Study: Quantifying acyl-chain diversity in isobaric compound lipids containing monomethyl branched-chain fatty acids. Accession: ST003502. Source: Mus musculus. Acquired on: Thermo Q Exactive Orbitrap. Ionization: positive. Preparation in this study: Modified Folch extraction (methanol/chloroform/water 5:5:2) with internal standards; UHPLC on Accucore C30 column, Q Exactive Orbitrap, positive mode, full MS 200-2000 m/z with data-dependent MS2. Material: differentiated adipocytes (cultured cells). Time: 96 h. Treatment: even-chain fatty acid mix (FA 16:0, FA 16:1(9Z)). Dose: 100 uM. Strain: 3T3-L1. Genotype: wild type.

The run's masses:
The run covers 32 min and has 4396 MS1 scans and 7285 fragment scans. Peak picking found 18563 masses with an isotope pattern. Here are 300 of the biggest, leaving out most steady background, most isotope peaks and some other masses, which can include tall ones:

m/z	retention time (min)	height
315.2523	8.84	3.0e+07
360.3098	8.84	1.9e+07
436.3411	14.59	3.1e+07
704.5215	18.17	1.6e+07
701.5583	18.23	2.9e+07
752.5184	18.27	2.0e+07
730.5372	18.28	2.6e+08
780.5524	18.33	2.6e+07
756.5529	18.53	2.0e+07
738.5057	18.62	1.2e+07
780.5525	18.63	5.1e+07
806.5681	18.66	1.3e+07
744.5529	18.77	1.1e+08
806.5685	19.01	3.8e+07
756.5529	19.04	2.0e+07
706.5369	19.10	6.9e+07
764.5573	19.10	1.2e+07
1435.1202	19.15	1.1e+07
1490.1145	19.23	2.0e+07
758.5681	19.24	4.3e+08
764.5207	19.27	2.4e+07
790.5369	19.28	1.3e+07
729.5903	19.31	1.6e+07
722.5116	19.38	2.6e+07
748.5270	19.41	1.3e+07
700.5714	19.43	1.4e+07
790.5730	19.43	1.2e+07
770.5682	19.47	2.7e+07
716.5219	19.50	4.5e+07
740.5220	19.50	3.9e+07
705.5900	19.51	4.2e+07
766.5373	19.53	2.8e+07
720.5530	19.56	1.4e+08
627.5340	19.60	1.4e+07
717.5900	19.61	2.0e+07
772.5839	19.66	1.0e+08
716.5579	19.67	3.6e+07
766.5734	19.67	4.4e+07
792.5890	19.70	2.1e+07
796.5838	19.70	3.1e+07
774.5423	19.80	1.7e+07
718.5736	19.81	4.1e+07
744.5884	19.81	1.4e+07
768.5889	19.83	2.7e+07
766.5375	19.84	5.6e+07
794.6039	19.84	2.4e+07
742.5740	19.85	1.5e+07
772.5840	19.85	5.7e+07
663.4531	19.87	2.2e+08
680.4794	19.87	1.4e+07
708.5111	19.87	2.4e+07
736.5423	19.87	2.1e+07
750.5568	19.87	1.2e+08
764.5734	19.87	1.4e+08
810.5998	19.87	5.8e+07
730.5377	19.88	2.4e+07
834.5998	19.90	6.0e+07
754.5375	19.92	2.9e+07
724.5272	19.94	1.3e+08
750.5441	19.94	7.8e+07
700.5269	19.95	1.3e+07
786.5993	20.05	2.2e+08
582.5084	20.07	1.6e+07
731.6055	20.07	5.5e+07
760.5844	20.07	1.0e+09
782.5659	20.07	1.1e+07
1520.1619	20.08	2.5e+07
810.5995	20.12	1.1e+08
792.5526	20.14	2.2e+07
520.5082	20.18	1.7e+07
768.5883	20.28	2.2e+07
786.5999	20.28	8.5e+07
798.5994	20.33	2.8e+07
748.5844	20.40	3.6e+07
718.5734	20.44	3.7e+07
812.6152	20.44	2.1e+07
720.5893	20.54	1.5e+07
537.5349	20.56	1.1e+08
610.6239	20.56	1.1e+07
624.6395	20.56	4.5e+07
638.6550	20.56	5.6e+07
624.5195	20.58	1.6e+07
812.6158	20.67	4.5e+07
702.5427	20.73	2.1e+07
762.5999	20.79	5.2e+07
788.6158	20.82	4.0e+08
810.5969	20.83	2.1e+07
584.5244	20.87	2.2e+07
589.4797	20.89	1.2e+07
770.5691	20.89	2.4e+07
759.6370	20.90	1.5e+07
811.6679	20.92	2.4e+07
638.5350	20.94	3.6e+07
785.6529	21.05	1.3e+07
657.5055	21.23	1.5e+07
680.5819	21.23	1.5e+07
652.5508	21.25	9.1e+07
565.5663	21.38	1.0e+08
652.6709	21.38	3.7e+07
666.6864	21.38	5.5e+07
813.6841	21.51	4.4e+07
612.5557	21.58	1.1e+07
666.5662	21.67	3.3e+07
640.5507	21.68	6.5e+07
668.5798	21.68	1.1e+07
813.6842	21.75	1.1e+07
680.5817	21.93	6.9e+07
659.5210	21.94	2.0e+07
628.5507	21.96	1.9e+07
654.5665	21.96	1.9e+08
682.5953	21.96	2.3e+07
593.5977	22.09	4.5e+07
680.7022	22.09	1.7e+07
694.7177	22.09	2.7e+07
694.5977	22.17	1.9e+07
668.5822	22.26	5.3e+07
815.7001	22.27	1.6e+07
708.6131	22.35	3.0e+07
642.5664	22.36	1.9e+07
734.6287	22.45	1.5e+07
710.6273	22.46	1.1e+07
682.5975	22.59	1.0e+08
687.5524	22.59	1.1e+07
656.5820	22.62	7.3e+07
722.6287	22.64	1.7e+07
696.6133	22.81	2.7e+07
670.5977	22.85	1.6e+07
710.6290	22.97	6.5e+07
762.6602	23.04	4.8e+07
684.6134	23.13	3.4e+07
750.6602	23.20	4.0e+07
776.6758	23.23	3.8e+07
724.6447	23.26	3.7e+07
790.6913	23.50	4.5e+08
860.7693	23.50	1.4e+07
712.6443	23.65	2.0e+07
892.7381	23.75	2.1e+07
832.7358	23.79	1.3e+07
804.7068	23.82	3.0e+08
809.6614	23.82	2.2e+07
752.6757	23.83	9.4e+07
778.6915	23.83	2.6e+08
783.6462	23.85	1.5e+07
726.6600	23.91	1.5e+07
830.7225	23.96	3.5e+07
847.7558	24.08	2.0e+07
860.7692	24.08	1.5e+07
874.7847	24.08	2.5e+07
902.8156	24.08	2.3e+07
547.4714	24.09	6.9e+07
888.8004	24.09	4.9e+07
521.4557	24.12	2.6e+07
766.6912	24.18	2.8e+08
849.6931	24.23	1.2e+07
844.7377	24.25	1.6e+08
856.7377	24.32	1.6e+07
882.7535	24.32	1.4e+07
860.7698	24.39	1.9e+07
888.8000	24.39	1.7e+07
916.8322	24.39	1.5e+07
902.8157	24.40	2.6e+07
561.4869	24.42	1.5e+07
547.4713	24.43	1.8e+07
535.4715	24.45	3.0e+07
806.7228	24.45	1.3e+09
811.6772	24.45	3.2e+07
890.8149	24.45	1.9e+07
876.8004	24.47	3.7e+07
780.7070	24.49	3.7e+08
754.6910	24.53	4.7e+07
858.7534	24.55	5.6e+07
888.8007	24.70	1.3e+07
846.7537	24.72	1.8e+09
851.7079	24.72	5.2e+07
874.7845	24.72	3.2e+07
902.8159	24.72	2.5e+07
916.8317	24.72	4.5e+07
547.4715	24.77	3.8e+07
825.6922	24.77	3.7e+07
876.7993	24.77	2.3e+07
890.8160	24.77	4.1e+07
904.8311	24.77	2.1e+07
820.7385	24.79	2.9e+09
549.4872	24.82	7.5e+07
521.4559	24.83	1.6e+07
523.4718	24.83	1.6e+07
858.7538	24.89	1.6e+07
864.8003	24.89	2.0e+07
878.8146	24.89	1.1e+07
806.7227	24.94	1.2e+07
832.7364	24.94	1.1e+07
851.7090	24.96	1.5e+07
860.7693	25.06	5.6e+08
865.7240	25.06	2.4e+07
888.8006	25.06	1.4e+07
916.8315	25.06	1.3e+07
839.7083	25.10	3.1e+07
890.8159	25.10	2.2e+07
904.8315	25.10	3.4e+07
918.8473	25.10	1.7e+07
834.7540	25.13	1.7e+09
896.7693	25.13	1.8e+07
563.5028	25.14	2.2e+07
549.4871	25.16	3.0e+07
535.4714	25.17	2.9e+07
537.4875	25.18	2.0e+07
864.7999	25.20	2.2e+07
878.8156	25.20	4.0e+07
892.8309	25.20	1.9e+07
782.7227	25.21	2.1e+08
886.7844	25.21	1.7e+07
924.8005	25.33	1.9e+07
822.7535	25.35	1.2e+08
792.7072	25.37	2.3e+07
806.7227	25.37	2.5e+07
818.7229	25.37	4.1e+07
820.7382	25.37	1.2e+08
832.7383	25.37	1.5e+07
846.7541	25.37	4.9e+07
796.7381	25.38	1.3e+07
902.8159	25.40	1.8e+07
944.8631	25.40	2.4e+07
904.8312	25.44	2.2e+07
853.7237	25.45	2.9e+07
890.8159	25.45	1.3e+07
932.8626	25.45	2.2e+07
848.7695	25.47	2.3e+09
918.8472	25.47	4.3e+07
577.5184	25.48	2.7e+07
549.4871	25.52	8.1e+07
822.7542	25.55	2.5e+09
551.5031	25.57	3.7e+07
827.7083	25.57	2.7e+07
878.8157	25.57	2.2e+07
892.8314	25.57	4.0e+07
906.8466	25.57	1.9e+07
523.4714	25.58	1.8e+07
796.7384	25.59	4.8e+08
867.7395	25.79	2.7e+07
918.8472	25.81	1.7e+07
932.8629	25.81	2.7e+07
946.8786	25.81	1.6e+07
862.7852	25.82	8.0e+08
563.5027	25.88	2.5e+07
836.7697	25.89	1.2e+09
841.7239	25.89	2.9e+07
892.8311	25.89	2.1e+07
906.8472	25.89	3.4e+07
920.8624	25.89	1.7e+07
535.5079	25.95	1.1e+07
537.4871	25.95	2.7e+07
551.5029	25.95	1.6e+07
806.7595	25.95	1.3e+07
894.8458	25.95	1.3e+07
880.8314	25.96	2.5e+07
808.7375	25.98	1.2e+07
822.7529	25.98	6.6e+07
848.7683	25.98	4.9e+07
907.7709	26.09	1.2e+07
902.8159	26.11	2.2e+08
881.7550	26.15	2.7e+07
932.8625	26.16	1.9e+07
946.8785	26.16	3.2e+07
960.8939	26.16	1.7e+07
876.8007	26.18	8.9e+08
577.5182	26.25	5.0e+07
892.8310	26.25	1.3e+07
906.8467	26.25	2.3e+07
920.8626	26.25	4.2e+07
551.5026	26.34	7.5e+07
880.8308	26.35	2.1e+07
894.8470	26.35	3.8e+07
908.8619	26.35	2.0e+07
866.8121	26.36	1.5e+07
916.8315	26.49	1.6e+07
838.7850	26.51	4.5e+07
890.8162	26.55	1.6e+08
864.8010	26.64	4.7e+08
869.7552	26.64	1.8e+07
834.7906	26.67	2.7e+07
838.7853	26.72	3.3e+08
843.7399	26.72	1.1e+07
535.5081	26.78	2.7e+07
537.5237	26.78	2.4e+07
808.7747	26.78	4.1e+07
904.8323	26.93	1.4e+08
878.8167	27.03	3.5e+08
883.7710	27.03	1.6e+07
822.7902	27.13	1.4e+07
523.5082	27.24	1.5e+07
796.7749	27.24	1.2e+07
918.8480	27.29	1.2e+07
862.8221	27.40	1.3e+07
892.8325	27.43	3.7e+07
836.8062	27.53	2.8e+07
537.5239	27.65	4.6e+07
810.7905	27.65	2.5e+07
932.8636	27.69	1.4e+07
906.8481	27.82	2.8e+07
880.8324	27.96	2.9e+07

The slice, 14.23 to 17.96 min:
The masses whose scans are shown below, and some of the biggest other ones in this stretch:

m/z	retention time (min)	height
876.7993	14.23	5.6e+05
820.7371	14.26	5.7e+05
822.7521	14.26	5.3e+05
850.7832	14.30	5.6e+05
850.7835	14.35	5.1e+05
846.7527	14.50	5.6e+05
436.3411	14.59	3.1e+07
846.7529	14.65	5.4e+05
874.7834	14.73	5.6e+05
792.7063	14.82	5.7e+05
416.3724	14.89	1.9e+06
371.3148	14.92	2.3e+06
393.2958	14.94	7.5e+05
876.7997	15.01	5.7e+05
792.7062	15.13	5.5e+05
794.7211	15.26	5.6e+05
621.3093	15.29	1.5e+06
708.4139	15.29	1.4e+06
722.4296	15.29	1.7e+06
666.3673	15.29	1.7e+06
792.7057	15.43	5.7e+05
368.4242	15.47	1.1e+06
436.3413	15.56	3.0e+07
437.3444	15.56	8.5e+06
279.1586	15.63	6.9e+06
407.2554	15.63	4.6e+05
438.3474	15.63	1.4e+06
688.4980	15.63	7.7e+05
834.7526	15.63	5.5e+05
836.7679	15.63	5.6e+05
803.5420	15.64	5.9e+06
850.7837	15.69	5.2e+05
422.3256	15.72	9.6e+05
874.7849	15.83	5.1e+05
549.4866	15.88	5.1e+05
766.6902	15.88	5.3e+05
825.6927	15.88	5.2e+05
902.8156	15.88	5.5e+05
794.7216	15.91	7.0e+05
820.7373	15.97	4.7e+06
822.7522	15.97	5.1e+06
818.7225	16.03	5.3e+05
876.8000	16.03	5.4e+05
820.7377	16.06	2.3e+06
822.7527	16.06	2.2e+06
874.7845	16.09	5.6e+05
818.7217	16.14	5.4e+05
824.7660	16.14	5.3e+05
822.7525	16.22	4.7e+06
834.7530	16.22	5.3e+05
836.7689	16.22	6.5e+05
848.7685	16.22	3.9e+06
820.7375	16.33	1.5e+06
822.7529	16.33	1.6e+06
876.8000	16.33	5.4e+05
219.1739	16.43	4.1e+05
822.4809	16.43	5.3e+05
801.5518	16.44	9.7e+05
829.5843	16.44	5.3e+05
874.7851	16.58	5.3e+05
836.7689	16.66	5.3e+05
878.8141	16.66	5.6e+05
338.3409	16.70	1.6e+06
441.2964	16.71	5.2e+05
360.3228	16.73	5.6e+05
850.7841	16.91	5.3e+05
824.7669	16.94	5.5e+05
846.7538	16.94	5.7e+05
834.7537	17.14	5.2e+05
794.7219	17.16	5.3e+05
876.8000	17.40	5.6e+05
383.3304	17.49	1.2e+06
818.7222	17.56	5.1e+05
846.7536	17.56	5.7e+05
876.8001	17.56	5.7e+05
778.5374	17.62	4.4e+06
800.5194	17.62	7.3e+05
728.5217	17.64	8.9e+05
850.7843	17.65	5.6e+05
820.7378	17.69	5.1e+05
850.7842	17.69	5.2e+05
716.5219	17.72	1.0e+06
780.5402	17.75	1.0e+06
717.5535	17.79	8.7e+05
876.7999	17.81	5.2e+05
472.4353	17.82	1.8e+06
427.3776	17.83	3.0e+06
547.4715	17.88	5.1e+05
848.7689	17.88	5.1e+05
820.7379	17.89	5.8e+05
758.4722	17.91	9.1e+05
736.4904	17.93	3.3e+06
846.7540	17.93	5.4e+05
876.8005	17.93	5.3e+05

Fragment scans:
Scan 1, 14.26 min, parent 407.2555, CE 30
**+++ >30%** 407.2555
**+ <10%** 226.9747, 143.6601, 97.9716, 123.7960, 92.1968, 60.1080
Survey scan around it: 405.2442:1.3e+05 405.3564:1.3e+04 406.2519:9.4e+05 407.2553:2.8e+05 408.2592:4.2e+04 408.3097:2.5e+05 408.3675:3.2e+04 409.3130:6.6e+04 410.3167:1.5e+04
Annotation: Ion formula probably C30H32N+. The selected precursor is its M+1 isotope peak.

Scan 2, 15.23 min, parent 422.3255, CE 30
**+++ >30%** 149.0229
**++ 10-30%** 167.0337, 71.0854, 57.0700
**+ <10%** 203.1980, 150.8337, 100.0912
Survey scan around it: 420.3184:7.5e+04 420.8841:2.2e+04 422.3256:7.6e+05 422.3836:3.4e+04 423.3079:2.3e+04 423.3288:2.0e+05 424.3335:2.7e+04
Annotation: C25H44NO4+; most likely C25H40O4 as [M+NH4]+. No structure assigned. Estimated probability 0.94.
Fragment ions: m/z 167.0337 C8H7O4+ | m/z 149.0229 C8H5O3+ | m/z 71.0854 C5H11+ | m/z 57.0700 C4H9+

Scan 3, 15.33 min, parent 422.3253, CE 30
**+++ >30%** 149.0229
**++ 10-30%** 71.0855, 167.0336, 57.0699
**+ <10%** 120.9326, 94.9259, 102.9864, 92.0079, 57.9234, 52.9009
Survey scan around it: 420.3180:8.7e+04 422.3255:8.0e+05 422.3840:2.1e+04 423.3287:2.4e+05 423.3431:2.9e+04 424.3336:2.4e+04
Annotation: C25H44NO4+; most likely C25H40O4 as [M+NH4]+. No structure assigned. Estimated probability 0.94.
Fragment ions: m/z 167.0336 C8H7O4+ | m/z 149.0229 C8H5O3+ | m/z 71.0855 C5H11+ | m/z 57.0699 C4H9+

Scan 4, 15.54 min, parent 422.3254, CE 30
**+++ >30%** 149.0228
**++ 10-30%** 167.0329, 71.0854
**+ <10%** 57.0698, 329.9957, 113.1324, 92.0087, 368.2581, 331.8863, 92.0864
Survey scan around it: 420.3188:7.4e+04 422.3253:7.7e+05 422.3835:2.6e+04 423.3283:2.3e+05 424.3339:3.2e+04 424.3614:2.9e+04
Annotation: C25H44NO4+; most likely C25H40O4 as [M+NH4]+. No structure assigned. Estimated probability 0.94.
Fragment ions: m/z 167.0329 C8H7O4+ | m/z 149.0228 C8H5O3+ | m/z 71.0854 C5H11+ | m/z 57.0698 C4H9+

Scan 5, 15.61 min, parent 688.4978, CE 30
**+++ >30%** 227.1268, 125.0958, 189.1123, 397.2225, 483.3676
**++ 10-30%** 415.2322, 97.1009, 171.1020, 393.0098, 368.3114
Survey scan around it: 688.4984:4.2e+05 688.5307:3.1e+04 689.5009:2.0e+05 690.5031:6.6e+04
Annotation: Ion formula probably C37H70NO10+.
Fragment ions: m/z 483.3676 C28H51O6+ | m/z 415.2322 C21H35O8+ | m/z 227.1268 C12H19O4+ | m/z 189.1123 C9H17O4+ | m/z 171.1020 C9H15O3+ | m/z 125.0958 C8H13O+ | m/z 97.1009 C7H13+

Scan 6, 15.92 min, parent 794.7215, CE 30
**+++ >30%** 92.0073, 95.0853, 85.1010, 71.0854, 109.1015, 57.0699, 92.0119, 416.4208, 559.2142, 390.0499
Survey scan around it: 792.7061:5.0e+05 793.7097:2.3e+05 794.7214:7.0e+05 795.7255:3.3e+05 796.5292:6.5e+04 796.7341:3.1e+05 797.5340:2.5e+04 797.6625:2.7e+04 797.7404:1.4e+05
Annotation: Ion formula probably C49H96NO6+. Estimated probability 0.67.
Fragment ions: m/z 109.1015 C8H13+ | m/z 95.0853 C7H11+ | m/z 85.1010 C6H13+ | m/z 71.0854 C5H11+ | m/z 57.0699 C4H9+

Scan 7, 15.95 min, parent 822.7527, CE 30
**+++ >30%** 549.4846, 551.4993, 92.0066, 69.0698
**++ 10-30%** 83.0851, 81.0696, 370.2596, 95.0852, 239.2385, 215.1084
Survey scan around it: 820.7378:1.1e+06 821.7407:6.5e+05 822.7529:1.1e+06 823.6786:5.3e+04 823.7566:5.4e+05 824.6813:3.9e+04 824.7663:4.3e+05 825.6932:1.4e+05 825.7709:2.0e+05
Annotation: Level 3: TG 48:1 | C51H96O6 | [M+NH4]+. Only the total of carbons and double bonds is known.
Fragment ions: m/z 549.4846 C35H65O4+ | m/z 95.0852 C7H11+ | m/z 83.0851 C6H11+ | m/z 81.0696 C6H9+ | m/z 69.0698 C5H9+

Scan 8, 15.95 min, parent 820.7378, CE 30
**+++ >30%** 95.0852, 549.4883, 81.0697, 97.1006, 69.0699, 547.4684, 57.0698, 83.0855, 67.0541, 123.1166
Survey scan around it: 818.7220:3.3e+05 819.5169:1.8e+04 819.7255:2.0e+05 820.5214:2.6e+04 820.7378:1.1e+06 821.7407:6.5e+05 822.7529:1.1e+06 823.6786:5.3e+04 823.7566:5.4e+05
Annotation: [M+NH4]+ of TG 48:2, C51H94O6 (rule-based lipid annotation). Only the total of carbons and double bonds is known.
Fragment ions: m/z 123.1166 C9H15+ | m/z 97.1006 C7H13+ | m/z 95.0852 C7H11+ | m/z 83.0855 C6H11+ | m/z 81.0697 C6H9+ | m/z 69.0699 C5H9+ | m/z 67.0541 C5H7+ | m/z 57.0698 C4H9+

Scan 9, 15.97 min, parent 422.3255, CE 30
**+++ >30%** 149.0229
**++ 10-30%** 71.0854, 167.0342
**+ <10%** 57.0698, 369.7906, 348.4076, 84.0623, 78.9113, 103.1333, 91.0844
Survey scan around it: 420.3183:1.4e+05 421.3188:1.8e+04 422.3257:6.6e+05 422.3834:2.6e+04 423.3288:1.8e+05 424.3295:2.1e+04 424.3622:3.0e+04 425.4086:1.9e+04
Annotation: C25H44NO4+; most likely C25H40O4 as [M+NH4]+. No structure assigned. Estimated probability 0.94.
Fragment ions: m/z 167.0342 C8H7O4+ | m/z 149.0229 C8H5O3+ | m/z 71.0854 C5H11+ | m/z 57.0698 C4H9+

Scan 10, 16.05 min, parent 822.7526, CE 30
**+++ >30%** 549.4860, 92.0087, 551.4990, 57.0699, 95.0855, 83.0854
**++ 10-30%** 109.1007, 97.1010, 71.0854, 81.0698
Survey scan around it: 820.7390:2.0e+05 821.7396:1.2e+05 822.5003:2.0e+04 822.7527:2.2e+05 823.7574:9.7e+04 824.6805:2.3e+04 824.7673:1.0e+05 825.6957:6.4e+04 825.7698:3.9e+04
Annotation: Level 3: TG 48:1 | C51H96O6 | [M+NH4]+.
Fragment ions: m/z 549.4860 C35H65O4+ | m/z 109.1007 C8H13+ | m/z 97.1010 C7H13+ | m/z 95.0855 C7H11+ | m/z 83.0854 C6H11+ | m/z 81.0698 C6H9+ | m/z 71.0854 C5H11+ | m/z 57.0699 C4H9+

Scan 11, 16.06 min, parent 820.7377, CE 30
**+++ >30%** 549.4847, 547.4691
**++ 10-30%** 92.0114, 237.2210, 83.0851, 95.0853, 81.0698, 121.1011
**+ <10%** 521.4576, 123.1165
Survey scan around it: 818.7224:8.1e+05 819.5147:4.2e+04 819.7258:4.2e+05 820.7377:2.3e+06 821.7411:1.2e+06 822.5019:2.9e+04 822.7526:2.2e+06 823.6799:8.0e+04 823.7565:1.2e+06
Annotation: Level 3: TG 48:2 | C51H94O6 | [M+NH4]+.
Fragment ions: m/z 549.4847 C35H65O4+ | m/z 547.4691 C35H63O4+ | m/z 237.2210 C16H29O+ | m/z 123.1165 C9H15+ | m/z 121.1011 C9H13+ | m/z 95.0853 C7H11+ | m/z 83.0851 C6H11+ | m/z 81.0698 C6H9+

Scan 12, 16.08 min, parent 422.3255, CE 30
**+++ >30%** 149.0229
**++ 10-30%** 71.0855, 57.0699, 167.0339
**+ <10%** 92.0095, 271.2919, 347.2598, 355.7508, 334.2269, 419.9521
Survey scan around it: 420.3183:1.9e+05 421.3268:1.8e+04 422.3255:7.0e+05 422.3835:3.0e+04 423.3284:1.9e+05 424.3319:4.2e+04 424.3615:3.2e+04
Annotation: C25H44NO4+; most likely C25H40O4 as [M+NH4]+. No structure assigned. Estimated probability 0.93.
Fragment ions: m/z 167.0339 C8H7O4+ | m/z 149.0229 C8H5O3+ | m/z 71.0855 C5H11+ | m/z 57.0699 C4H9+

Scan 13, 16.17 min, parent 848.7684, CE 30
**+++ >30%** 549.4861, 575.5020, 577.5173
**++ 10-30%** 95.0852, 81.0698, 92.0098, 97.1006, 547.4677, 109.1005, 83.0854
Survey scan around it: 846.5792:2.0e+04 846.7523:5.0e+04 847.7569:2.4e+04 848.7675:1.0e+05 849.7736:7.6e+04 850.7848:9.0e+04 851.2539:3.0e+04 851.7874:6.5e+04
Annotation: Level 3: TG 50:2 | C53H98O6 | [M+NH4]+.
Fragment ions: m/z 577.5173 C37H69O4+ | m/z 575.5020 C37H67O4+ | m/z 549.4861 C35H65O4+ | m/z 109.1005 C8H13+ | m/z 97.1006 C7H13+ | m/z 95.0852 C7H11+ | m/z 83.0854 C6H11+ | m/z 81.0698 C6H9+

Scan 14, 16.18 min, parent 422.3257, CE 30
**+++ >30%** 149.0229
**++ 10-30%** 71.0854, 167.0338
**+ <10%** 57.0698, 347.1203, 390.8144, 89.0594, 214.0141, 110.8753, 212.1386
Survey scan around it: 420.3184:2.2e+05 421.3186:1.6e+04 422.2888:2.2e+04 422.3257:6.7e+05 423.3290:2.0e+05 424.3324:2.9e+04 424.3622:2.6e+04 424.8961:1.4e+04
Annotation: C25H44NO4+; most likely C25H40O4 as [M+NH4]+. No structure assigned. Estimated probability 0.94.
Fragment ions: m/z 167.0338 C8H7O4+ | m/z 149.0229 C8H5O3+ | m/z 71.0854 C5H11+ | m/z 57.0698 C4H9+

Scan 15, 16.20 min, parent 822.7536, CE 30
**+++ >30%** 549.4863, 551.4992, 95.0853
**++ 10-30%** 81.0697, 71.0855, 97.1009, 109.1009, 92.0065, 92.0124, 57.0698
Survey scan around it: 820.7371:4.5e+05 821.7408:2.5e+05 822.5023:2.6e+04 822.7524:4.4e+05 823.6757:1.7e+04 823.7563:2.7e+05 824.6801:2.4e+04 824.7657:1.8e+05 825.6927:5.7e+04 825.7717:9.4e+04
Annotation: [M+NH4]+ of TG 48:1, C51H96O6 (rule-based lipid annotation). Sum composition; the individual chains are not resolved.
Fragment ions: m/z 549.4863 C35H65O4+ | m/z 109.1009 C8H13+ | m/z 97.1009 C7H13+ | m/z 95.0853 C7H11+ | m/z 81.0697 C6H9+ | m/z 71.0855 C5H11+ | m/z 57.0698 C4H9+

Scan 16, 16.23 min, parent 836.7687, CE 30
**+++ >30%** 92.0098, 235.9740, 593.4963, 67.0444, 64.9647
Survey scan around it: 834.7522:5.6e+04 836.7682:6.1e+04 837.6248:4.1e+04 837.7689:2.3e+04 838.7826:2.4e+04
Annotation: Ion formula probably C52H102NO6+. Some main peaks are unassigned, so the spectrum may be mixed.

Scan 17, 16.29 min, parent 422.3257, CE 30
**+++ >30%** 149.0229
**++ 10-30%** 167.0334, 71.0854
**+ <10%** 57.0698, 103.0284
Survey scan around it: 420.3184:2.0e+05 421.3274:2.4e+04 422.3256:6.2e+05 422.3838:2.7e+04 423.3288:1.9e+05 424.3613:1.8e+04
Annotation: C25H44NO4+; most likely C25H40O4 as [M+NH4]+. No structure assigned. Estimated probability 0.94. Class: Benzene and substituted derivatives.
Fragment ions: m/z 167.0334 C8H7O4+ | m/z 149.0229 C8H5O3+ | m/z 71.0854 C5H11+ | m/z 57.0698 C4H9+

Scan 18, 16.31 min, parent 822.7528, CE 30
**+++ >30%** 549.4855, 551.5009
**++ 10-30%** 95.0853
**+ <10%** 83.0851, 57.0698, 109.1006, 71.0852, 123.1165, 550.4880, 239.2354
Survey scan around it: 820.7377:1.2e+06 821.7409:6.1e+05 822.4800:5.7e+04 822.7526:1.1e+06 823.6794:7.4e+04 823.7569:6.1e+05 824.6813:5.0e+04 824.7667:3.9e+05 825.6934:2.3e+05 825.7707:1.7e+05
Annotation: [M+NH4]+ of TG 48:1, C51H96O6 (rule-based lipid annotation). Sum composition; the individual chains are not resolved.
Fragment ions: m/z 551.5009 C35H67O4+ | m/z 549.4855 C35H65O4+ | m/z 239.2354 C16H31O+ | m/z 123.1165 C9H15+ | m/z 109.1006 C8H13+ | m/z 95.0853 C7H11+ | m/z 83.0851 C6H11+ | m/z 71.0852 C5H11+ | m/z 57.0698 C4H9+

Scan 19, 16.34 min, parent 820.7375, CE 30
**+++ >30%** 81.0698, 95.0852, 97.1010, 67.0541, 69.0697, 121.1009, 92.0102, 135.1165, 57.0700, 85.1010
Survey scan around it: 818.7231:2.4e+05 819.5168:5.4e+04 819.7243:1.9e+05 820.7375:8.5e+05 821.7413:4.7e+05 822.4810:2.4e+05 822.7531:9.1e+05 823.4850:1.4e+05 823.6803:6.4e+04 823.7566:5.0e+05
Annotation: C51H98NO6+; most likely C51H94O6 as [M+NH4]+. No structure assigned. Estimated probability 0.74.
Fragment ions: m/z 135.1165 C10H15+ | m/z 121.1009 C9H13+ | m/z 97.1010 C7H13+ | m/z 95.0852 C7H11+ | m/z 85.1010 C6H13+ | m/z 81.0698 C6H9+ | m/z 69.0697 C5H9+ | m/z 67.0541 C5H7+ | m/z 57.0700 C4H9+

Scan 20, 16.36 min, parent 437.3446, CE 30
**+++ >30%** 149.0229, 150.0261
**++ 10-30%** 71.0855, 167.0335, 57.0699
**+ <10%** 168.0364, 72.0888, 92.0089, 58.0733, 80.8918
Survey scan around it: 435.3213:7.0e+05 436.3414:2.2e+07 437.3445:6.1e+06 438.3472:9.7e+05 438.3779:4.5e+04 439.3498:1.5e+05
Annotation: C26H46NO4+; most likely C26H42O4 as [M+NH4]+. No structure assigned. The selected precursor is its M+1 isotope peak. Estimated probability 0.87.

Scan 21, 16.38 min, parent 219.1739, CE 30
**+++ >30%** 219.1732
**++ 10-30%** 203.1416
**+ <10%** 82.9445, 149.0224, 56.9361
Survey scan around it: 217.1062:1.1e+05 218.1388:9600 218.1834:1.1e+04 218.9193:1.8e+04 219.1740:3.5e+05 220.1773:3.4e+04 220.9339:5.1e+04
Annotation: Ion formula probably C15H23O+. Possibly formed in the source. Estimated probability 0.89.
Fragment ions: m/z 219.1732 precursor | m/z 203.1416 C14H19O+ (loss of CH4)

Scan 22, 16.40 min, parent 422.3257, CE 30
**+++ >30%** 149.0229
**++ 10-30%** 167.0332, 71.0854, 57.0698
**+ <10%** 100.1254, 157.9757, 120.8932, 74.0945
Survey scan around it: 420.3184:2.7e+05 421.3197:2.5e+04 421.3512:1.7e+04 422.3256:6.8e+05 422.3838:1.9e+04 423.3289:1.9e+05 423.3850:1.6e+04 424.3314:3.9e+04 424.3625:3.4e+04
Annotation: C25H44NO4+; most likely C25H40O4 as [M+NH4]+. No structure assigned. Estimated probability 0.94. Class: Benzene and substituted derivatives.
Fragment ions: m/z 167.0332 C8H7O4+ | m/z 149.0229 C8H5O3+ | m/z 71.0854 C5H11+ | m/z 57.0698 C4H9+

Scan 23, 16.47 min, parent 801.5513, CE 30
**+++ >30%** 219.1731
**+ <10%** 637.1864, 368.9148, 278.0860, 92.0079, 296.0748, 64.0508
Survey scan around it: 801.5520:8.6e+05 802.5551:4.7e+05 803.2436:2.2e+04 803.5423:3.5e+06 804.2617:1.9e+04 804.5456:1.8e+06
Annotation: Likely Irganox 3114, CC(C)(C)c1cc(Cn2c(=O)n(Cc3cc(C(C)(C)C)c(O)c(C(C)(C)C)c3)c(=O)n(Cc3cc(C(C)(C)C)c(O)c(C(C)(C)C)c3)c2=O)cc(C(C)(C)C)c1O (C48H69N3O6, [M+NH4]+). Estimated probability 0.77.
Fragment ions: m/z 219.1731 C15H23O+ (*Cc1cc(C(C)(C)C)c(O)c(C(C)(C)C)c1)
Ranked candidates for C48H69N3O6 [M+NH4]+: Irganox 3114, CC(C)(C)c1cc(Cn2c(=O)n(Cc3cc(C(C)(C)C)c(O)c(C(C)(C)C)c3)c(=O)n(Cc3cc(C(C)(C)C)c(O)c(C(C)(C)C)c3)c2=O)cc(C(C)(C)C)c1O: 0.77 | other: 0.23

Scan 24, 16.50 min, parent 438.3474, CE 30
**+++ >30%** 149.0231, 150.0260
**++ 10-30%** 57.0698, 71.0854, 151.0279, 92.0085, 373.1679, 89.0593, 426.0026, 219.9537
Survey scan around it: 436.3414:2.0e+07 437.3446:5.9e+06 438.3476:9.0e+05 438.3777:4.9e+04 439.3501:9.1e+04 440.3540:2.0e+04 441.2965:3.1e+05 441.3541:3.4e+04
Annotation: By mass alone: 89.0593 C4H9O2+, 71.0854 C5H11+, 57.0698 C4H9+. Commonly read as 89.0593 (polyethylene glycol unit), though other structures fit.

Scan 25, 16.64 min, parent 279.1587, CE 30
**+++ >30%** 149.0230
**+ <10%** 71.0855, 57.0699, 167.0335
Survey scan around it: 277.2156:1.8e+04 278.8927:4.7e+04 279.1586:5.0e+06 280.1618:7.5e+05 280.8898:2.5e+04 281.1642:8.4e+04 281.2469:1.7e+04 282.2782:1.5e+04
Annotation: [M+H]+ of C16H22O4; best candidate, uncertain: MEHP, CCCCC(CC)COC(=O)c1ccccc1C(=O)O. Estimated probability 0.66.
Fragment ions: m/z 149.0230 C8H5O3+ | m/z 71.0855 C5H11+ | m/z 57.0699 C4H9+
Ranked candidates for C16H22O4 [M+H]+: MEHP, CCCCC(CC)COC(=O)c1ccccc1C(=O)O: 0.66 | Octyl hydrogen phthalate, CCCCCCCCOC(=O)c1ccccc1C(=O)O: 0.04 | other: 0.30

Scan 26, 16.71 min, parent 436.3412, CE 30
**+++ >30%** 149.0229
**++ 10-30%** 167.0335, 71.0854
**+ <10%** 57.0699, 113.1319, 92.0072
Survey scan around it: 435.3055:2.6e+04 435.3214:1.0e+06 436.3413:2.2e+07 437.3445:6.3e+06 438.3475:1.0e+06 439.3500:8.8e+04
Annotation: C26H46NO4+; most likely C26H42O4 as [M+NH4]+. No structure assigned. Estimated probability 0.93.
Fragment ions: m/z 167.0335 C8H7O4+ | m/z 149.0229 C8H5O3+ | m/z 71.0854 C5H11+ | m/z 57.0699 C4H9+
Ranked candidates for C26H42O4 [M+NH4]+: Dinonyl phthalate, CCCCCCCCCOC(=O)c1ccccc1C(=O)OCCCCCCCCC: 0.11 | Octyl decyl phthalate, CCCCCCCCCCOC(=O)c1ccccc1C(=O)OCCCCCCCC: 0.05 | 1-O-heptyl 2-O-undecyl benzene-1,2-dicarboxylate, CCCCCCCCCCCOC(=O)c1ccccc1C(=O)OCCCCCCC: 0.04 | bis(2-ethylheptyl) benzene-1,2-dicarboxylate, CCCCCC(CC)COC(=O)c1ccccc1C(=O)OCC(CC)CCCCC: 0.03 | other: 0.77

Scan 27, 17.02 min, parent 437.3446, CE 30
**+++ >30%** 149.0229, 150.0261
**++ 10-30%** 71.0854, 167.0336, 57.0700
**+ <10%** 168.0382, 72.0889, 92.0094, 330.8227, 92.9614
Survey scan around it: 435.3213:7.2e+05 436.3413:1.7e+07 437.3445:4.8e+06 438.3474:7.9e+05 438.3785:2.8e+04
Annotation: Composition C26H46NO4+; not identified further. The selected precursor is its M+1 isotope peak. Estimated probability 0.94.

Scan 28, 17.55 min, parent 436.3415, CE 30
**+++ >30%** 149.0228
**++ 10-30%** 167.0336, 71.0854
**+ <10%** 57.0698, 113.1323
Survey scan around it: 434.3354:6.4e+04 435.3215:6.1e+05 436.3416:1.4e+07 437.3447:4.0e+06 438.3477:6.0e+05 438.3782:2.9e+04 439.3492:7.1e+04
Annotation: C26H46NO4+; most likely C26H42O4 as [M+NH4]+. No structure assigned. Estimated probability 0.93.
Fragment ions: m/z 167.0336 C8H7O4+ | m/z 149.0228 C8H5O3+ | m/z 71.0854 C5H11+ | m/z 57.0698 C4H9+
Ranked candidates for C26H42O4 [M+NH4]+: Dinonyl phthalate, CCCCCCCCCOC(=O)c1ccccc1C(=O)OCCCCCCCCC: 0.11 | Octyl decyl phthalate, CCCCCCCCCCOC(=O)c1ccccc1C(=O)OCCCCCCCC: 0.05 | 1-O-heptyl 2-O-undecyl benzene-1,2-dicarboxylate, CCCCCCCCCCCOC(=O)c1ccccc1C(=O)OCCCCCCC: 0.04 | bis(2-ethylheptyl) benzene-1,2-dicarboxylate, CCCCCC(CC)COC(=O)c1ccccc1C(=O)OCC(CC)CCCCC: 0.03 | other: 0.77

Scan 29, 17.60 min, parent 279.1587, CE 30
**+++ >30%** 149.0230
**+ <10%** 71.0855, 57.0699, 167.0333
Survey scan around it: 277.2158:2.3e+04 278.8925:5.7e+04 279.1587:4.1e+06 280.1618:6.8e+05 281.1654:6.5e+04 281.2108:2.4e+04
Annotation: [M+H]+ of C16H22O4; best candidate, uncertain: MEHP, CCCCC(CC)COC(=O)c1ccccc1C(=O)O. Estimated probability 0.66. Class: Benzene and substituted derivatives.
Fragment ions: m/z 149.0230 C8H5O3+ | m/z 71.0855 C5H11+ | m/z 57.0699 C4H9+
Ranked candidates for C16H22O4 [M+H]+: MEHP, CCCCC(CC)COC(=O)c1ccccc1C(=O)O: 0.66 | Octyl hydrogen phthalate, CCCCCCCCOC(=O)c1ccccc1C(=O)O: 0.04 | other: 0.30

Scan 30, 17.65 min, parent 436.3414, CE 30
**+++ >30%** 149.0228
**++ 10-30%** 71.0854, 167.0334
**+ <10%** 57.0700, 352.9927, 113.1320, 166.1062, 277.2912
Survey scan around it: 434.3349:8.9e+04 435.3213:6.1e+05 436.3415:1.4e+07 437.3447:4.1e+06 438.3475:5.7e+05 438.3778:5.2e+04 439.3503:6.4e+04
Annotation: C26H46NO4+; most likely C26H42O4 as [M+NH4]+. No structure assigned. Estimated probability 0.93. Class: Benzene and substituted derivatives.
Fragment ions: m/z 167.0334 C8H7O4+ | m/z 149.0228 C8H5O3+ | m/z 71.0854 C5H11+ | m/z 57.0700 C4H9+
Ranked candidates for C26H42O4 [M+NH4]+: Dinonyl phthalate, CCCCCCCCCOC(=O)c1ccccc1C(=O)OCCCCCCCCC: 0.11 | Octyl decyl phthalate, CCCCCCCCCCOC(=O)c1ccccc1C(=O)OCCCCCCCC: 0.05 | 1-O-heptyl 2-O-undecyl benzene-1,2-dicarboxylate, CCCCCCCCCCCOC(=O)c1ccccc1C(=O)OCCCCCCC: 0.04 | bis(2-ethylheptyl) benzene-1,2-dicarboxylate, CCCCCC(CC)COC(=O)c1ccccc1C(=O)OCC(CC)CCCCC: 0.03 | other: 0.77

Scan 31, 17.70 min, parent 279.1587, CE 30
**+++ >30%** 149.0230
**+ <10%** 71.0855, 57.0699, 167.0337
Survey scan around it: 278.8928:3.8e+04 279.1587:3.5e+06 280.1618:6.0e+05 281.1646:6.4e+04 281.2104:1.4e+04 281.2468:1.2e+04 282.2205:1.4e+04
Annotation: [M+H]+ of C16H22O4; best candidate, uncertain: MEHP, CCCCC(CC)COC(=O)c1ccccc1C(=O)O. Estimated probability 0.66.
Fragment ions: m/z 149.0230 C8H5O3+ | m/z 71.0855 C5H11+ | m/z 57.0699 C4H9+
Ranked candidates for C16H22O4 [M+H]+: MEHP, CCCCC(CC)COC(=O)c1ccccc1C(=O)O: 0.66 | Octyl hydrogen phthalate, CCCCCCCCOC(=O)c1ccccc1C(=O)O: 0.04 | other: 0.30

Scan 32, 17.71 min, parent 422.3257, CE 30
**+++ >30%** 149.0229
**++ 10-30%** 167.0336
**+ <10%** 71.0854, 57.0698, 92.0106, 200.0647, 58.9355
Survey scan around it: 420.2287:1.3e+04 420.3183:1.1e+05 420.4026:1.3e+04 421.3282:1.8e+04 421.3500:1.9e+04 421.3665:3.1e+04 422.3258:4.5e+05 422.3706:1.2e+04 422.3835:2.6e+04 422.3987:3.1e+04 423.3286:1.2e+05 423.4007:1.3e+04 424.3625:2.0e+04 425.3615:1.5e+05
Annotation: C25H44NO4+; most likely C25H40O4 as [M+NH4]+. No structure assigned. Estimated probability 0.94.
Fragment ions: m/z 167.0336 C8H7O4+ | m/z 149.0229 C8H5O3+ | m/z 71.0854 C5H11+ | m/z 57.0698 C4H9+

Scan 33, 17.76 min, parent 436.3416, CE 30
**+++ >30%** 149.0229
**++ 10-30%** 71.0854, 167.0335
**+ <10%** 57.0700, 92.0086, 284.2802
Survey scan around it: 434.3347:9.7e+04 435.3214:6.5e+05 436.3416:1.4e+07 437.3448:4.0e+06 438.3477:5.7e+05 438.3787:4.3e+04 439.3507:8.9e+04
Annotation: C26H46NO4+; most likely C26H42O4 as [M+NH4]+. No structure assigned. Estimated probability 0.93. Class: Benzene and substituted derivatives.
Fragment ions: m/z 167.0335 C8H7O4+ | m/z 149.0229 C8H5O3+ | m/z 71.0854 C5H11+ | m/z 57.0700 C4H9+
Ranked candidates for C26H42O4 [M+NH4]+: Dinonyl phthalate, CCCCCCCCCOC(=O)c1ccccc1C(=O)OCCCCCCCCC: 0.11 | Octyl decyl phthalate, CCCCCCCCCCOC(=O)c1ccccc1C(=O)OCCCCCCCC: 0.05 | 1-O-heptyl 2-O-undecyl benzene-1,2-dicarboxylate, CCCCCCCCCCCOC(=O)c1ccccc1C(=O)OCCCCCCC: 0.04 | bis(2-ethylheptyl) benzene-1,2-dicarboxylate, CCCCCC(CC)COC(=O)c1ccccc1C(=O)OCC(CC)CCCCC: 0.03 | other: 0.77

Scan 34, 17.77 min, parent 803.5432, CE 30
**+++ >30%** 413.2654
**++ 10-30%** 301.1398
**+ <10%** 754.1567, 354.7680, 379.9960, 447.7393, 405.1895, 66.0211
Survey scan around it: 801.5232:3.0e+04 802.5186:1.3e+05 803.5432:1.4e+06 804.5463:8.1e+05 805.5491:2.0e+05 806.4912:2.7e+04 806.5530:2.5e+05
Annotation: Ion formula probably C48H76NaO8+. Estimated probability 0.80.
Fragment ions: m/z 413.2654 C24H38NaO4+ | m/z 301.1398 C16H22NaO4+

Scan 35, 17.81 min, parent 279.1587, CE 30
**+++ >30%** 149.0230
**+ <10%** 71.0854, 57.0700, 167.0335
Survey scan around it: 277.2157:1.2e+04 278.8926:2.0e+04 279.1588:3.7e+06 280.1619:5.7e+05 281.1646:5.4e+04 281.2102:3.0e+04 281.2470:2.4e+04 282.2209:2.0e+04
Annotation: [M+H]+ of C16H22O4; best candidate, uncertain: MEHP, CCCCC(CC)COC(=O)c1ccccc1C(=O)O. Estimated probability 0.66.
Fragment ions: m/z 149.0230 C8H5O3+ | m/z 71.0854 C5H11+ | m/z 57.0700 C4H9+
Ranked candidates for C16H22O4 [M+H]+: MEHP, CCCCC(CC)COC(=O)c1ccccc1C(=O)O: 0.66 | Octyl hydrogen phthalate, CCCCCCCCOC(=O)c1ccccc1C(=O)O: 0.04 | other: 0.30

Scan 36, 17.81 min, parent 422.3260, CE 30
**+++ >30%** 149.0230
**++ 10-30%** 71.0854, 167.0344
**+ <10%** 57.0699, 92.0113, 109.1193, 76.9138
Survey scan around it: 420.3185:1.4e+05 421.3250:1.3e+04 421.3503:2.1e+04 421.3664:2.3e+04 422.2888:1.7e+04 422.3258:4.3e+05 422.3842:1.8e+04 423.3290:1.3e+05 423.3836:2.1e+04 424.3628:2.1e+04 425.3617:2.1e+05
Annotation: C25H44NO4+; most likely C25H40O4 as [M+NH4]+. No structure assigned. Estimated probability 0.94.
Fragment ions: m/z 167.0344 C8H7O4+ | m/z 149.0230 C8H5O3+ | m/z 71.0854 C5H11+ | m/z 57.0699 C4H9+

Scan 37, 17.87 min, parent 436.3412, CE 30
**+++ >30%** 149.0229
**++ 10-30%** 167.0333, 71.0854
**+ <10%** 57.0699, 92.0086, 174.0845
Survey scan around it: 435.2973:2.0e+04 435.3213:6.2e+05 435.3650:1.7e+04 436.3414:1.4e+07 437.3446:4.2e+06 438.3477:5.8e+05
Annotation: C26H46NO4+; most likely C26H42O4 as [M+NH4]+. No structure assigned. Estimated probability 0.93. Class: Benzene and substituted derivatives.
Fragment ions: m/z 167.0333 C8H7O4+ | m/z 149.0229 C8H5O3+ | m/z 71.0854 C5H11+ | m/z 57.0699 C4H9+
Ranked candidates for C26H42O4 [M+NH4]+: Dinonyl phthalate, CCCCCCCCCOC(=O)c1ccccc1C(=O)OCCCCCCCCC: 0.11 | Octyl decyl phthalate, CCCCCCCCCCOC(=O)c1ccccc1C(=O)OCCCCCCCC: 0.05 | 1-O-heptyl 2-O-undecyl benzene-1,2-dicarboxylate, CCCCCCCCCCCOC(=O)c1ccccc1C(=O)OCCCCCCC: 0.04 | bis(2-ethylheptyl) benzene-1,2-dicarboxylate, CCCCCC(CC)COC(=O)c1ccccc1C(=O)OCC(CC)CCCCC: 0.03 | other: 0.77

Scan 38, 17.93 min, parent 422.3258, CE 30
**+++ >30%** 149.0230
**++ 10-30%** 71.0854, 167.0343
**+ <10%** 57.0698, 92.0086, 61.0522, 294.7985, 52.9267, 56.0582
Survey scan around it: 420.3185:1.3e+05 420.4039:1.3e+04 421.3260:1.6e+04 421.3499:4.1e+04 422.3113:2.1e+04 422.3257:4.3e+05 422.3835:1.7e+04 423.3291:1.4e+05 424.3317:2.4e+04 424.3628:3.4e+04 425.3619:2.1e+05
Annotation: C25H44NO4+; most likely C25H40O4 as [M+NH4]+. No structure assigned. Estimated probability 0.94.
Fragment ions: m/z 167.0343 C8H7O4+ | m/z 149.0230 C8H5O3+ | m/z 71.0854 C5H11+ | m/z 57.0698 C4H9+

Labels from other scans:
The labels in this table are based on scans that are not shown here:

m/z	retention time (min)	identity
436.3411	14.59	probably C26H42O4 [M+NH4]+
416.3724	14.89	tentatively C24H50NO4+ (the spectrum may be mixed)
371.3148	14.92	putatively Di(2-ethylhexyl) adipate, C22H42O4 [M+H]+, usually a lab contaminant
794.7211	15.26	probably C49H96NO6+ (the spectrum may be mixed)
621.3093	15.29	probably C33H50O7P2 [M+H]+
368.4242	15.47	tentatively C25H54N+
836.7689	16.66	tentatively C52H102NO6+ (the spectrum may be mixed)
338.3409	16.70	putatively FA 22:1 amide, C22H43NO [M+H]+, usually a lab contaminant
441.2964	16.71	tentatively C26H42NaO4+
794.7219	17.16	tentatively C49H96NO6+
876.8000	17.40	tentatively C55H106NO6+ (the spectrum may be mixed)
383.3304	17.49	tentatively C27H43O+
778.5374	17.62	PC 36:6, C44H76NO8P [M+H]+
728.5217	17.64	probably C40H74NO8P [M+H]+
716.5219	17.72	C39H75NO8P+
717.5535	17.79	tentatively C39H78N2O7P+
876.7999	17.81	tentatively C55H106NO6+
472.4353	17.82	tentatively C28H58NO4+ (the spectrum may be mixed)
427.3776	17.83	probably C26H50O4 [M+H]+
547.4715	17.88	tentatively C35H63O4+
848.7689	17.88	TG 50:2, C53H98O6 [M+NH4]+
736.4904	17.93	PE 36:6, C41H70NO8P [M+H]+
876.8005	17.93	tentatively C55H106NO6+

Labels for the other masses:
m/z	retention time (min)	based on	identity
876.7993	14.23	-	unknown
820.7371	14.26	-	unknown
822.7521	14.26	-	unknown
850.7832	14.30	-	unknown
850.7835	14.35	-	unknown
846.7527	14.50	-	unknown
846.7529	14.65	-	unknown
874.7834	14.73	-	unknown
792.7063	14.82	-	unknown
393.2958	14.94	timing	probably [M+Na]+ of the molecule that gives 371.3148 (putatively Di(2-ethylhexyl) adipate), usually a lab contaminant
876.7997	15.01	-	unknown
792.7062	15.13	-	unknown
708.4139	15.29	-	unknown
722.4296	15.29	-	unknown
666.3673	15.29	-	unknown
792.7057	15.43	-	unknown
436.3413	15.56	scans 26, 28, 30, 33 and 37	probably C26H42O4 [M+NH4]+
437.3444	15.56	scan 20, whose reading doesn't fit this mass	unknown
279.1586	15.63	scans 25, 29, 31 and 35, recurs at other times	tentatively MEHP, C16H22O4 [M+H]+, usually a lab contaminant (perhaps background, or a peak's tail)
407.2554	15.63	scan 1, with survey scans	probably an isotope peak of 406.2521
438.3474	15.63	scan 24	unknown
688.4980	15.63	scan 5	tentatively C37H70NO10+
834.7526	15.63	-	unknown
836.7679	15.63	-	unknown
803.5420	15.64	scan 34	tentatively C48H76NaO8+
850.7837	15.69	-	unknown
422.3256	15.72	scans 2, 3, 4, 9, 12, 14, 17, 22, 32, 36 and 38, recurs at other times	probably C25H40O4 [M+NH4]+ (perhaps background, or a peak's tail)
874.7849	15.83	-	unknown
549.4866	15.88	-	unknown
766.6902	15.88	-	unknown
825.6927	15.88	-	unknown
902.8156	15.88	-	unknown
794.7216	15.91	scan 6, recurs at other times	tentatively C49H96NO6+ (perhaps background, or a peak's tail)
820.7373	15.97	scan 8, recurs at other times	TG 48:2, C51H94O6 [M+NH4]+ (perhaps background, or a peak's tail)
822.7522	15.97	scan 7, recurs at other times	TG 48:1, C51H96O6 [M+NH4]+ (perhaps background, or a peak's tail)
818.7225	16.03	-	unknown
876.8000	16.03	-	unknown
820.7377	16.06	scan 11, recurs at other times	TG 48:2, C51H94O6 [M+NH4]+ (perhaps background, or a peak's tail)
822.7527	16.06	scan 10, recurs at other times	TG 48:1, C51H96O6 [M+NH4]+ (perhaps background, or a peak's tail)
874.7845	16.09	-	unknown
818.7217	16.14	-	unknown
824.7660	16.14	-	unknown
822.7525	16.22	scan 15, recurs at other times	TG 48:1, C51H96O6 [M+NH4]+ (perhaps background, or a peak's tail)
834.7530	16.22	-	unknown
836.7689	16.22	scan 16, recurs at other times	tentatively C52H102NO6+ (the spectrum may be mixed) (perhaps background, or a peak's tail)
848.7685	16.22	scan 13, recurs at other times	TG 50:2, C53H98O6 [M+NH4]+ (perhaps background, or a peak's tail)
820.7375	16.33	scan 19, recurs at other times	probably C51H94O6 [M+NH4]+ (perhaps background, or a peak's tail)
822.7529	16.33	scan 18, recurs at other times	TG 48:1, C51H96O6 [M+NH4]+ (perhaps background, or a peak's tail)
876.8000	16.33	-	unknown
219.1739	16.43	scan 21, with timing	C15H23O+, probably an in-source fragment of the molecule that gives 801.5518 (likely Irganox 3114), usually a lab contaminant
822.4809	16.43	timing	probably [M+K]+ of the molecule that gives 801.5518 (likely Irganox 3114), usually a lab contaminant
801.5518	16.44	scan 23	likely Irganox 3114, C48H69N3O6 [M+NH4]+, usually a lab contaminant
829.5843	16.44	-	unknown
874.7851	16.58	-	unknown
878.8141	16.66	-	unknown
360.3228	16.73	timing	probably [M+Na]+ of the molecule that gives 338.3409 (putatively FA 22:1 amide), usually a lab contaminant
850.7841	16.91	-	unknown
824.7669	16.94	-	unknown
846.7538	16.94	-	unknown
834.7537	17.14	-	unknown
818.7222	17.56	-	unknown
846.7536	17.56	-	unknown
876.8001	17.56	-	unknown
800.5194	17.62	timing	probably [M+Na]+ of the molecule that gives 778.5374 (PC 36:6)
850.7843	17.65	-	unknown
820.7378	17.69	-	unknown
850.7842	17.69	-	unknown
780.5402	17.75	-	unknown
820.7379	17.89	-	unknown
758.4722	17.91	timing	probably [M+Na]+ of the molecule that gives 736.4904 (PE 36:6)
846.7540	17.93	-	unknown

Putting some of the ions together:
- At 14.92 min, 2 masses probably come from one molecule, putatively Di(2-ethylhexyl) adipate (C22H42O4), usually a lab contaminant: 371.3148 [M+H]+ and 393.2958 [M+Na]+.
- At 16.44 min, 3 masses probably come from one molecule, likely Irganox 3114 (C48H69N3O6), usually a lab contaminant: 801.5518 [M+NH4]+, 822.4809 [M+K]+ and 219.1739 fragment.
- At 16.70 min, 2 masses probably come from one molecule, putatively FA 22:1 amide (C22H43NO), usually a lab contaminant: 338.3409 [M+H]+ and 360.3228 [M+Na]+.
- At 17.62 min, 2 masses probably come from one molecule, PC 36:6 (C44H76NO8P): 778.5374 [M+H]+ and 800.5194 [M+Na]+.
- At 17.93 min, 2 masses probably come from one molecule, PE 36:6 (C41H70NO8P): 736.4904 [M+H]+ and 758.4722 [M+Na]+.